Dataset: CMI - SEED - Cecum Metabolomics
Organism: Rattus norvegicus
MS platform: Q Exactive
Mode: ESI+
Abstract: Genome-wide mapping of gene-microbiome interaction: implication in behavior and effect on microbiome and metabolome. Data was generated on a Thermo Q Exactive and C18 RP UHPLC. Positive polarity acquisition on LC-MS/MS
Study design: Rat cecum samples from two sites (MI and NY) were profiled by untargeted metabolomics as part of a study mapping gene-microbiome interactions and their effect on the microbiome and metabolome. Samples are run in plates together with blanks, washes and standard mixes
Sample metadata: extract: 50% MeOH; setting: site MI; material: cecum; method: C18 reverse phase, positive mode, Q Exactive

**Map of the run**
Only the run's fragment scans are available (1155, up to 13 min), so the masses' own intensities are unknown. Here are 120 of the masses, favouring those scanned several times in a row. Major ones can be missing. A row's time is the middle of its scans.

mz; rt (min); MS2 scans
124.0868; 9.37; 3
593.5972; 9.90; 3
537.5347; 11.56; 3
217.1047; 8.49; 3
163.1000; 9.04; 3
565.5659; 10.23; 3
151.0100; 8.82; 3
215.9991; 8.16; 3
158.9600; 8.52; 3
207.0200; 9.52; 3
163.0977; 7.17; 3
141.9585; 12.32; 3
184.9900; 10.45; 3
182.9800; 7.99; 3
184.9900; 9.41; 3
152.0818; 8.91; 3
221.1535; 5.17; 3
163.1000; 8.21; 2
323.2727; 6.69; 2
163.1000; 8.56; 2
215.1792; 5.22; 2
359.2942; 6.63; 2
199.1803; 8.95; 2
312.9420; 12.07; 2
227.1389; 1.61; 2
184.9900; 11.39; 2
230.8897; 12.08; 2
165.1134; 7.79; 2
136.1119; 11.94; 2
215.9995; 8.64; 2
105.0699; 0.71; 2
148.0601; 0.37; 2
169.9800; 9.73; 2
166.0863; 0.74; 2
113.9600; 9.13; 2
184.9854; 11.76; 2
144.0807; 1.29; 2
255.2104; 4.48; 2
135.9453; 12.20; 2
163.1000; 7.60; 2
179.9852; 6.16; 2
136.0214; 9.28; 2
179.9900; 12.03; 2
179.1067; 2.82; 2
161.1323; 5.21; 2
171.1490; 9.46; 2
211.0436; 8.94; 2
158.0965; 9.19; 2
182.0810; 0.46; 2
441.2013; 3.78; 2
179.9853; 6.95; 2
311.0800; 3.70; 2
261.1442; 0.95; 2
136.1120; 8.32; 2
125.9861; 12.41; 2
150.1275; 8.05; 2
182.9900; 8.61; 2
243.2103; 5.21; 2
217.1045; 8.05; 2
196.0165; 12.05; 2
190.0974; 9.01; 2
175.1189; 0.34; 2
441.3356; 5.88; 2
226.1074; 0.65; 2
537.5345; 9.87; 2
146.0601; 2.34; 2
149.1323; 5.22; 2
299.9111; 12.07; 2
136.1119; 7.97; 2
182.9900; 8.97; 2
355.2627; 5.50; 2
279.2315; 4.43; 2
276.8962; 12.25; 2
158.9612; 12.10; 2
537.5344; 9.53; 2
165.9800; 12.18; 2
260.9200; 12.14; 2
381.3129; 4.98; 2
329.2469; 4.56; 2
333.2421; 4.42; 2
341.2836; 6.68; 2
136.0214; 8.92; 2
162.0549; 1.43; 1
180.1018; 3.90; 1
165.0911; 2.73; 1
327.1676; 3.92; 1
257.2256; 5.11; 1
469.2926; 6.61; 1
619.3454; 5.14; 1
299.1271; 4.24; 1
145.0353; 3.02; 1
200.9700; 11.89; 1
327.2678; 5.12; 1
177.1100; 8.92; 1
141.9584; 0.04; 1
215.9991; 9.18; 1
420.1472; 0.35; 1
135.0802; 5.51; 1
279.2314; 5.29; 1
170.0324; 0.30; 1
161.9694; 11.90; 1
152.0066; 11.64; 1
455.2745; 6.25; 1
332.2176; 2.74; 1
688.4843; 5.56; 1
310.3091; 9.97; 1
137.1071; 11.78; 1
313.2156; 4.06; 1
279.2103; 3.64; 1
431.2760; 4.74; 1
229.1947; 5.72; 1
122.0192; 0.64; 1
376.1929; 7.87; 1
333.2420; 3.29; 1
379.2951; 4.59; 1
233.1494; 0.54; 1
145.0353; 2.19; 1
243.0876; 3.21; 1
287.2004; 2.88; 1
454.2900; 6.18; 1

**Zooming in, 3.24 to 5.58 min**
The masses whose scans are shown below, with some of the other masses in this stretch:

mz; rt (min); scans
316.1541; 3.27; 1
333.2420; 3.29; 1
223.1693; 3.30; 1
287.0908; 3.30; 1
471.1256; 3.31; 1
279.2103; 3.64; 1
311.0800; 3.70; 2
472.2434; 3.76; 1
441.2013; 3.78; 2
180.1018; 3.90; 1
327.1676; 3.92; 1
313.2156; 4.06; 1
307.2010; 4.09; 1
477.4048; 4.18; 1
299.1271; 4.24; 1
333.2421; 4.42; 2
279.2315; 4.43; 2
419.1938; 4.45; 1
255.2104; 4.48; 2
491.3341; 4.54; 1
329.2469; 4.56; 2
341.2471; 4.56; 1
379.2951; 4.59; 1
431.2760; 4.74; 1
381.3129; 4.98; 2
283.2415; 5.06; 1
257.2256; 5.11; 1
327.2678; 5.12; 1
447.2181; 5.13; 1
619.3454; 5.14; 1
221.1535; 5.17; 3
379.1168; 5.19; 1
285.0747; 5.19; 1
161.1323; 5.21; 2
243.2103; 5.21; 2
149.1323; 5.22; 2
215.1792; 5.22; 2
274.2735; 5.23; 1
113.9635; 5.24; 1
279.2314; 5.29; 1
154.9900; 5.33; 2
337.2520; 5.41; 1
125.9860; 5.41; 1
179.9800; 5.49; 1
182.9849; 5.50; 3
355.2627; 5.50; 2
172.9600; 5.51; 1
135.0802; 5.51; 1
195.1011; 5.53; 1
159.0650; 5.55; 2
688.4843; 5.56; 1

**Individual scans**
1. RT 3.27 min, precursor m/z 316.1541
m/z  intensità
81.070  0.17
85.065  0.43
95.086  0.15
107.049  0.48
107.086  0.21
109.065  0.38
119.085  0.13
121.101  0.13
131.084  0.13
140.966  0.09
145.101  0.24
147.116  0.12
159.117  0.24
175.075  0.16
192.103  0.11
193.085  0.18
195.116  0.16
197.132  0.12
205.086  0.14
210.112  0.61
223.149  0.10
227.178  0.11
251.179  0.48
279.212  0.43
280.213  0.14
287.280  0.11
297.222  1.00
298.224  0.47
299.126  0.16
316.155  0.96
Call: Ion C18H22NO4+, likely [M+H]+ of C18H21NO4; structure open.
Annotated peaks:
81.070 C6H9+
85.065 C5H9O+
95.086 C7H11+
107.049 C7H7O+
107.086 C8H11+
109.065 C7H9O+
119.085 C9H11+
121.101 C9H13+
145.101 C11H13+
147.116 C11H15+
159.117 C12H15+
175.075 C11H11O2+
193.085 C11H13O3+
195.116 C15H15+
197.132 C15H17+
205.086 C12H13O3+
210.112 C11H16NO3+
223.149 C17H19+ loss of CH3NO4
316.155 C18H22NO4+ (precursor)

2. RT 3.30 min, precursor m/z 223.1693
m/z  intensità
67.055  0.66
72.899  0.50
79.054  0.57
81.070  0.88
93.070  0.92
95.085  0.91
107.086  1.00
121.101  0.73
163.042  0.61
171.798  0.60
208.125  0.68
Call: Ion C14H23O2+, likely [M+H]+ of C14H22O2; structure open.
Annotated peaks:
67.055 C5H7+
79.054 C6H7+
81.070 C6H9+
93.070 C7H9+
95.085 C7H11+
107.086 C8H11+
121.101 C9H13+
Candidates for C14H22O2 [M+H]+, with the chance of each:
Rishitin, C=C(C)C1CCC2=C(C1)C(C)C(O)C(O)C2 28%
C=C(C)C(=O)OC1CC2CCC1(C)C2(C)C 8%
(8,10-dimethylspiro[4.5]dec-8-en-4-yl) acetate, CC(=O)OC1CCCC12CCC(C)=CC2C 4%
none of these 60%

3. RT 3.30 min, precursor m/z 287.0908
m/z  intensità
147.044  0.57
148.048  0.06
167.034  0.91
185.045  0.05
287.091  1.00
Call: [M+H]+ of C16H14O5, probably Sakuranetin, COc1cc(O)c2c(c1)OC(c1ccc(O)cc1)CC2=O.
Annotated peaks:
147.044 C9H7O2+
167.034 C8H7O4+
185.045 C8H9O5+
287.091 C16H15O5+ (precursor)
Candidates for C16H14O5 [M+H]+, with the chance of each:
Sakuranetin, COc1cc(O)c2c(c1)OC(c1ccc(O)cc1)CC2=O 74%
none of these 26%

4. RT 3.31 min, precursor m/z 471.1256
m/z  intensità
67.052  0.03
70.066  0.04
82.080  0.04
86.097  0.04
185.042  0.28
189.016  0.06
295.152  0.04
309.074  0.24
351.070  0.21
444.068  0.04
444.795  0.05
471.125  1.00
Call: Neutral losses: C6H10O5 to 309.074. Low-mass fragments fit 70.066 C4H8N+. Commonly read as 70.066 (proline immonium), though other structures fit.

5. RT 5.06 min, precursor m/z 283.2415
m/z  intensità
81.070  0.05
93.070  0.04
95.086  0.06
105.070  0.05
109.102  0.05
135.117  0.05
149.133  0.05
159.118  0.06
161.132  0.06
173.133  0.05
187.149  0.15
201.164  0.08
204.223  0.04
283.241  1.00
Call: Ion formula C21H31+; adduct and structure open.
Annotated peaks:
81.070 C6H9+
93.070 C7H9+
95.086 C7H11+
105.070 C8H9+
109.102 C8H13+
135.117 C10H15+
149.133 C11H17+
159.118 C12H15+
161.132 C12H17+
173.133 C13H17+
201.164 C15H21+ loss of C6H10
283.241 C21H31+ (precursor)
Candidates for C21H34O2 [M+H-2H2O]+, with the chance of each:
C=CC1CCC2C3C(O)CC4CC(O)CCC4(C)C3CCC12C 23%
3alpha-hydroxy-5alpha-pregnan-20-one, CC(=O)C1CCC2C3CCC4CC(O)CCC4(C)C3CCC12C 16%
C=CC1CCC2C3CCC4CC(O)CCC4(C)C3CC(O)C12C 9%
none of these 52%

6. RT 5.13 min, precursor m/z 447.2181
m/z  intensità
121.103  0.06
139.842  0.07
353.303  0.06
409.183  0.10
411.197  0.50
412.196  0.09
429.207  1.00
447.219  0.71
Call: Neutral losses: H2O to 429.207, 2 H2O to 411.197.

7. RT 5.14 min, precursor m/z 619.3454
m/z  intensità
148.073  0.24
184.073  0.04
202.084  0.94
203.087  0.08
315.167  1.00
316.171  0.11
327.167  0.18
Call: [M+Na]+ of C33H48N4O6, probably Stercobilinogen, CCC1C(=O)NC(Cc2[nH]c(Cc3[nH]c(CC4NC(=O)C(C)C4CC)c(C)c3CCC(=O)O)c(CCC(=O)O)c2C)C1C.
Annotated peaks:
148.073 C7H11NNaO+
202.084 C10H13NNaO2+
327.167 C17H24N2NaO3+
Candidates for C33H48N4O6 [M+Na]+, with the chance of each:
Stercobilinogen, CCC1C(=O)NC(Cc2[nH]c(Cc3[nH]c(CC4NC(=O)C(C)C4CC)c(C)c3CCC(=O)O)c(CCC(=O)O)c2C)C1C 77%
none of these 23%

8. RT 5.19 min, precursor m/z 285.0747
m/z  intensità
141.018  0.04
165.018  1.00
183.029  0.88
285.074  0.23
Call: Ion C16H13O5+, likely [M+H]+ of C16H12O5; structure open.
Annotated peaks:
141.018 C6H5O4+
165.018 C8H5O4+
183.029 C8H7O5+
285.074 C16H13O5+ (precursor)

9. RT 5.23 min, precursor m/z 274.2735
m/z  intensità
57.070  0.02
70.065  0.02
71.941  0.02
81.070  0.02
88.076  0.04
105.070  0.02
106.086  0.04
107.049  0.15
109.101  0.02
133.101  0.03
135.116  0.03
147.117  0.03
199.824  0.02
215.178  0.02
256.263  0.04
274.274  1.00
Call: Ion formula C16H36NO2+; adduct and structure open.

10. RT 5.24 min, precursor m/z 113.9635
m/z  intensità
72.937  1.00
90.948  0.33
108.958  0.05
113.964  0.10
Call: Likely inorganic or metal-containing ion.

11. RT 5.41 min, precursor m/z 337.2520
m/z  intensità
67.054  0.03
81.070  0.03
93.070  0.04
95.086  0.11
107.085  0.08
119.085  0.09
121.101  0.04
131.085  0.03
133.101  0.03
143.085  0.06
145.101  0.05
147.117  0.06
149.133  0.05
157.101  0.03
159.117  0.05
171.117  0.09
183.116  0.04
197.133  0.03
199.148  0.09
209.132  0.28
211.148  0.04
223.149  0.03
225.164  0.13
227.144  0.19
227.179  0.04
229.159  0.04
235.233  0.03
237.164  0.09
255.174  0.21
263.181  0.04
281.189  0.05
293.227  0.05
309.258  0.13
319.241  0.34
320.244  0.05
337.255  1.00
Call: Neutral losses: H2O to 319.241, CO to 309.258, C4H8 to 281.189. Low-mass fragments fit 171.117 C13H15+, 159.117 C12H15+, 157.101 C12H13+, 149.133 C11H17+, 147.117 C11H15+, 145.101 C11H13+, 143.085 C11H11+, 133.101 C10H13+, 131.085 C10H11+, 121.101 C9H13+, 119.085 C9H11+, 107.085 C8H11+, 95.086 C7H11+, 93.070 C7H9+, 81.070 C6H9+, 67.054 C5H7+.

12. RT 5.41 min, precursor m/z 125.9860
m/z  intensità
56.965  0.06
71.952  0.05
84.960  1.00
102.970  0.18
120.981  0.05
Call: Likely calcium adduct ion: CaC3H4NO2+.

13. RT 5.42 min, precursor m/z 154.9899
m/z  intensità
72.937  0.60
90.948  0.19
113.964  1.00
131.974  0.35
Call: Likely inorganic or metal-containing ion.

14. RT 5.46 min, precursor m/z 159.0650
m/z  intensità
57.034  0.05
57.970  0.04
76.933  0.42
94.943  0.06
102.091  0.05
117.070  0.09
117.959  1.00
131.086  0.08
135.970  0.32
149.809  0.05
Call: Likely inorganic or metal-containing ion.

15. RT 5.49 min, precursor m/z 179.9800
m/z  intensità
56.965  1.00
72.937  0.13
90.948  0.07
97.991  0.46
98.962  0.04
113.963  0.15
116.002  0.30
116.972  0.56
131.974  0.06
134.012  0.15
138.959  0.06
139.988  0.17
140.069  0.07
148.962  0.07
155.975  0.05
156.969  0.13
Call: Likely inorganic or metal-containing ion.

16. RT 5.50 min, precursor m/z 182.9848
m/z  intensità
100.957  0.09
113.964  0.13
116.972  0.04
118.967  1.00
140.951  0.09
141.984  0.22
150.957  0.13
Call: Likely inorganic or metal-containing ion.

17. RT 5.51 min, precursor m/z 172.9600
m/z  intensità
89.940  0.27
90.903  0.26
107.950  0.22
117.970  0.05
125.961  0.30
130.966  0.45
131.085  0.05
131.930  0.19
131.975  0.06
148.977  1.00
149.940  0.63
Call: Likely inorganic or metal-containing ion.

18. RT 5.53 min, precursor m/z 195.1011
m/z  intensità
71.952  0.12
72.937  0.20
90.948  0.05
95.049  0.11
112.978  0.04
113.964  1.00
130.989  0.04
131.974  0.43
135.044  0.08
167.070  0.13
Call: Ion C11H15O3+, likely [M+H]+ of C11H14O3; structure open. Much of the strong signal is not assigned to this ion.

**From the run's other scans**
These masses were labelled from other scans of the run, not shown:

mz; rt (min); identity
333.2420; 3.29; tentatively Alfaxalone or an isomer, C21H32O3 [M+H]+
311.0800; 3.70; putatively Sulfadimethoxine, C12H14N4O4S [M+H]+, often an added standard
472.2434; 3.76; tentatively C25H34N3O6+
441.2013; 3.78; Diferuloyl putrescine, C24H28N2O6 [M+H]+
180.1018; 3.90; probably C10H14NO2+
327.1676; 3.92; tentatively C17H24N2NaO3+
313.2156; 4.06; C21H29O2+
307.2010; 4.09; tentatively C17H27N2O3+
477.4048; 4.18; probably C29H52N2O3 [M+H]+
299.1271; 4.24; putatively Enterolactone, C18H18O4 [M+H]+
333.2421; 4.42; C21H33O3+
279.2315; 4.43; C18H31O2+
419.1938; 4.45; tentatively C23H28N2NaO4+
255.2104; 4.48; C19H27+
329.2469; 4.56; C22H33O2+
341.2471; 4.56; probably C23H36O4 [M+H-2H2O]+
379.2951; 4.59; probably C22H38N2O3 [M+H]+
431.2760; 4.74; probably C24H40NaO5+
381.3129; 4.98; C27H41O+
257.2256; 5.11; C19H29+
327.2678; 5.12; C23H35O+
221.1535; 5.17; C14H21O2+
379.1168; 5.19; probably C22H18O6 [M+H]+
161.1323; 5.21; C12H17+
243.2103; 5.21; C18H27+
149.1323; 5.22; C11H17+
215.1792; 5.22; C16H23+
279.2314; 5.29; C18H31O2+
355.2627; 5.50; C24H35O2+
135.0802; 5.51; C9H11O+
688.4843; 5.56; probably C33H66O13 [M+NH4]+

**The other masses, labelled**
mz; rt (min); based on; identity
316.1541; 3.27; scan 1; probably C18H21NO4 [M+H]+
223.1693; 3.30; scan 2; probably C14H22O2 [M+H]+
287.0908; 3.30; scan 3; likely Sakuranetin, C16H14O5 [M+H]+
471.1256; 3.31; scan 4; no label
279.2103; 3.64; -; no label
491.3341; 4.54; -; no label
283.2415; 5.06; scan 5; C21H31+
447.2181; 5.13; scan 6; no label
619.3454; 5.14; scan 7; likely Stercobilinogen, C33H48N4O6 [M+Na]+
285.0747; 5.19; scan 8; probably C16H12O5 [M+H]+
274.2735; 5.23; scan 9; probably C16H36NO2+
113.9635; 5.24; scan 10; probably an inorganic or metal-containing ion
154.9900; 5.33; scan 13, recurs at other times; probably an inorganic or metal-containing ion (perhaps background, or a peak's tail)
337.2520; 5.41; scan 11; no label
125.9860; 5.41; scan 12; probably a calcium adduct ion
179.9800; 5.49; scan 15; probably an inorganic or metal-containing ion
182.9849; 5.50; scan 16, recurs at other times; probably an inorganic or metal-containing ion (perhaps background, or a peak's tail)
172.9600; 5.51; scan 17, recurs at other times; probably an inorganic or metal-containing ion (perhaps background, or a peak's tail)
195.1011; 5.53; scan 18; probably C11H14O3 [M+H]+ (the spectrum may be mixed)
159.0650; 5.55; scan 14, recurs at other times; probably an inorganic or metal-containing ion (perhaps background, or a peak's tail)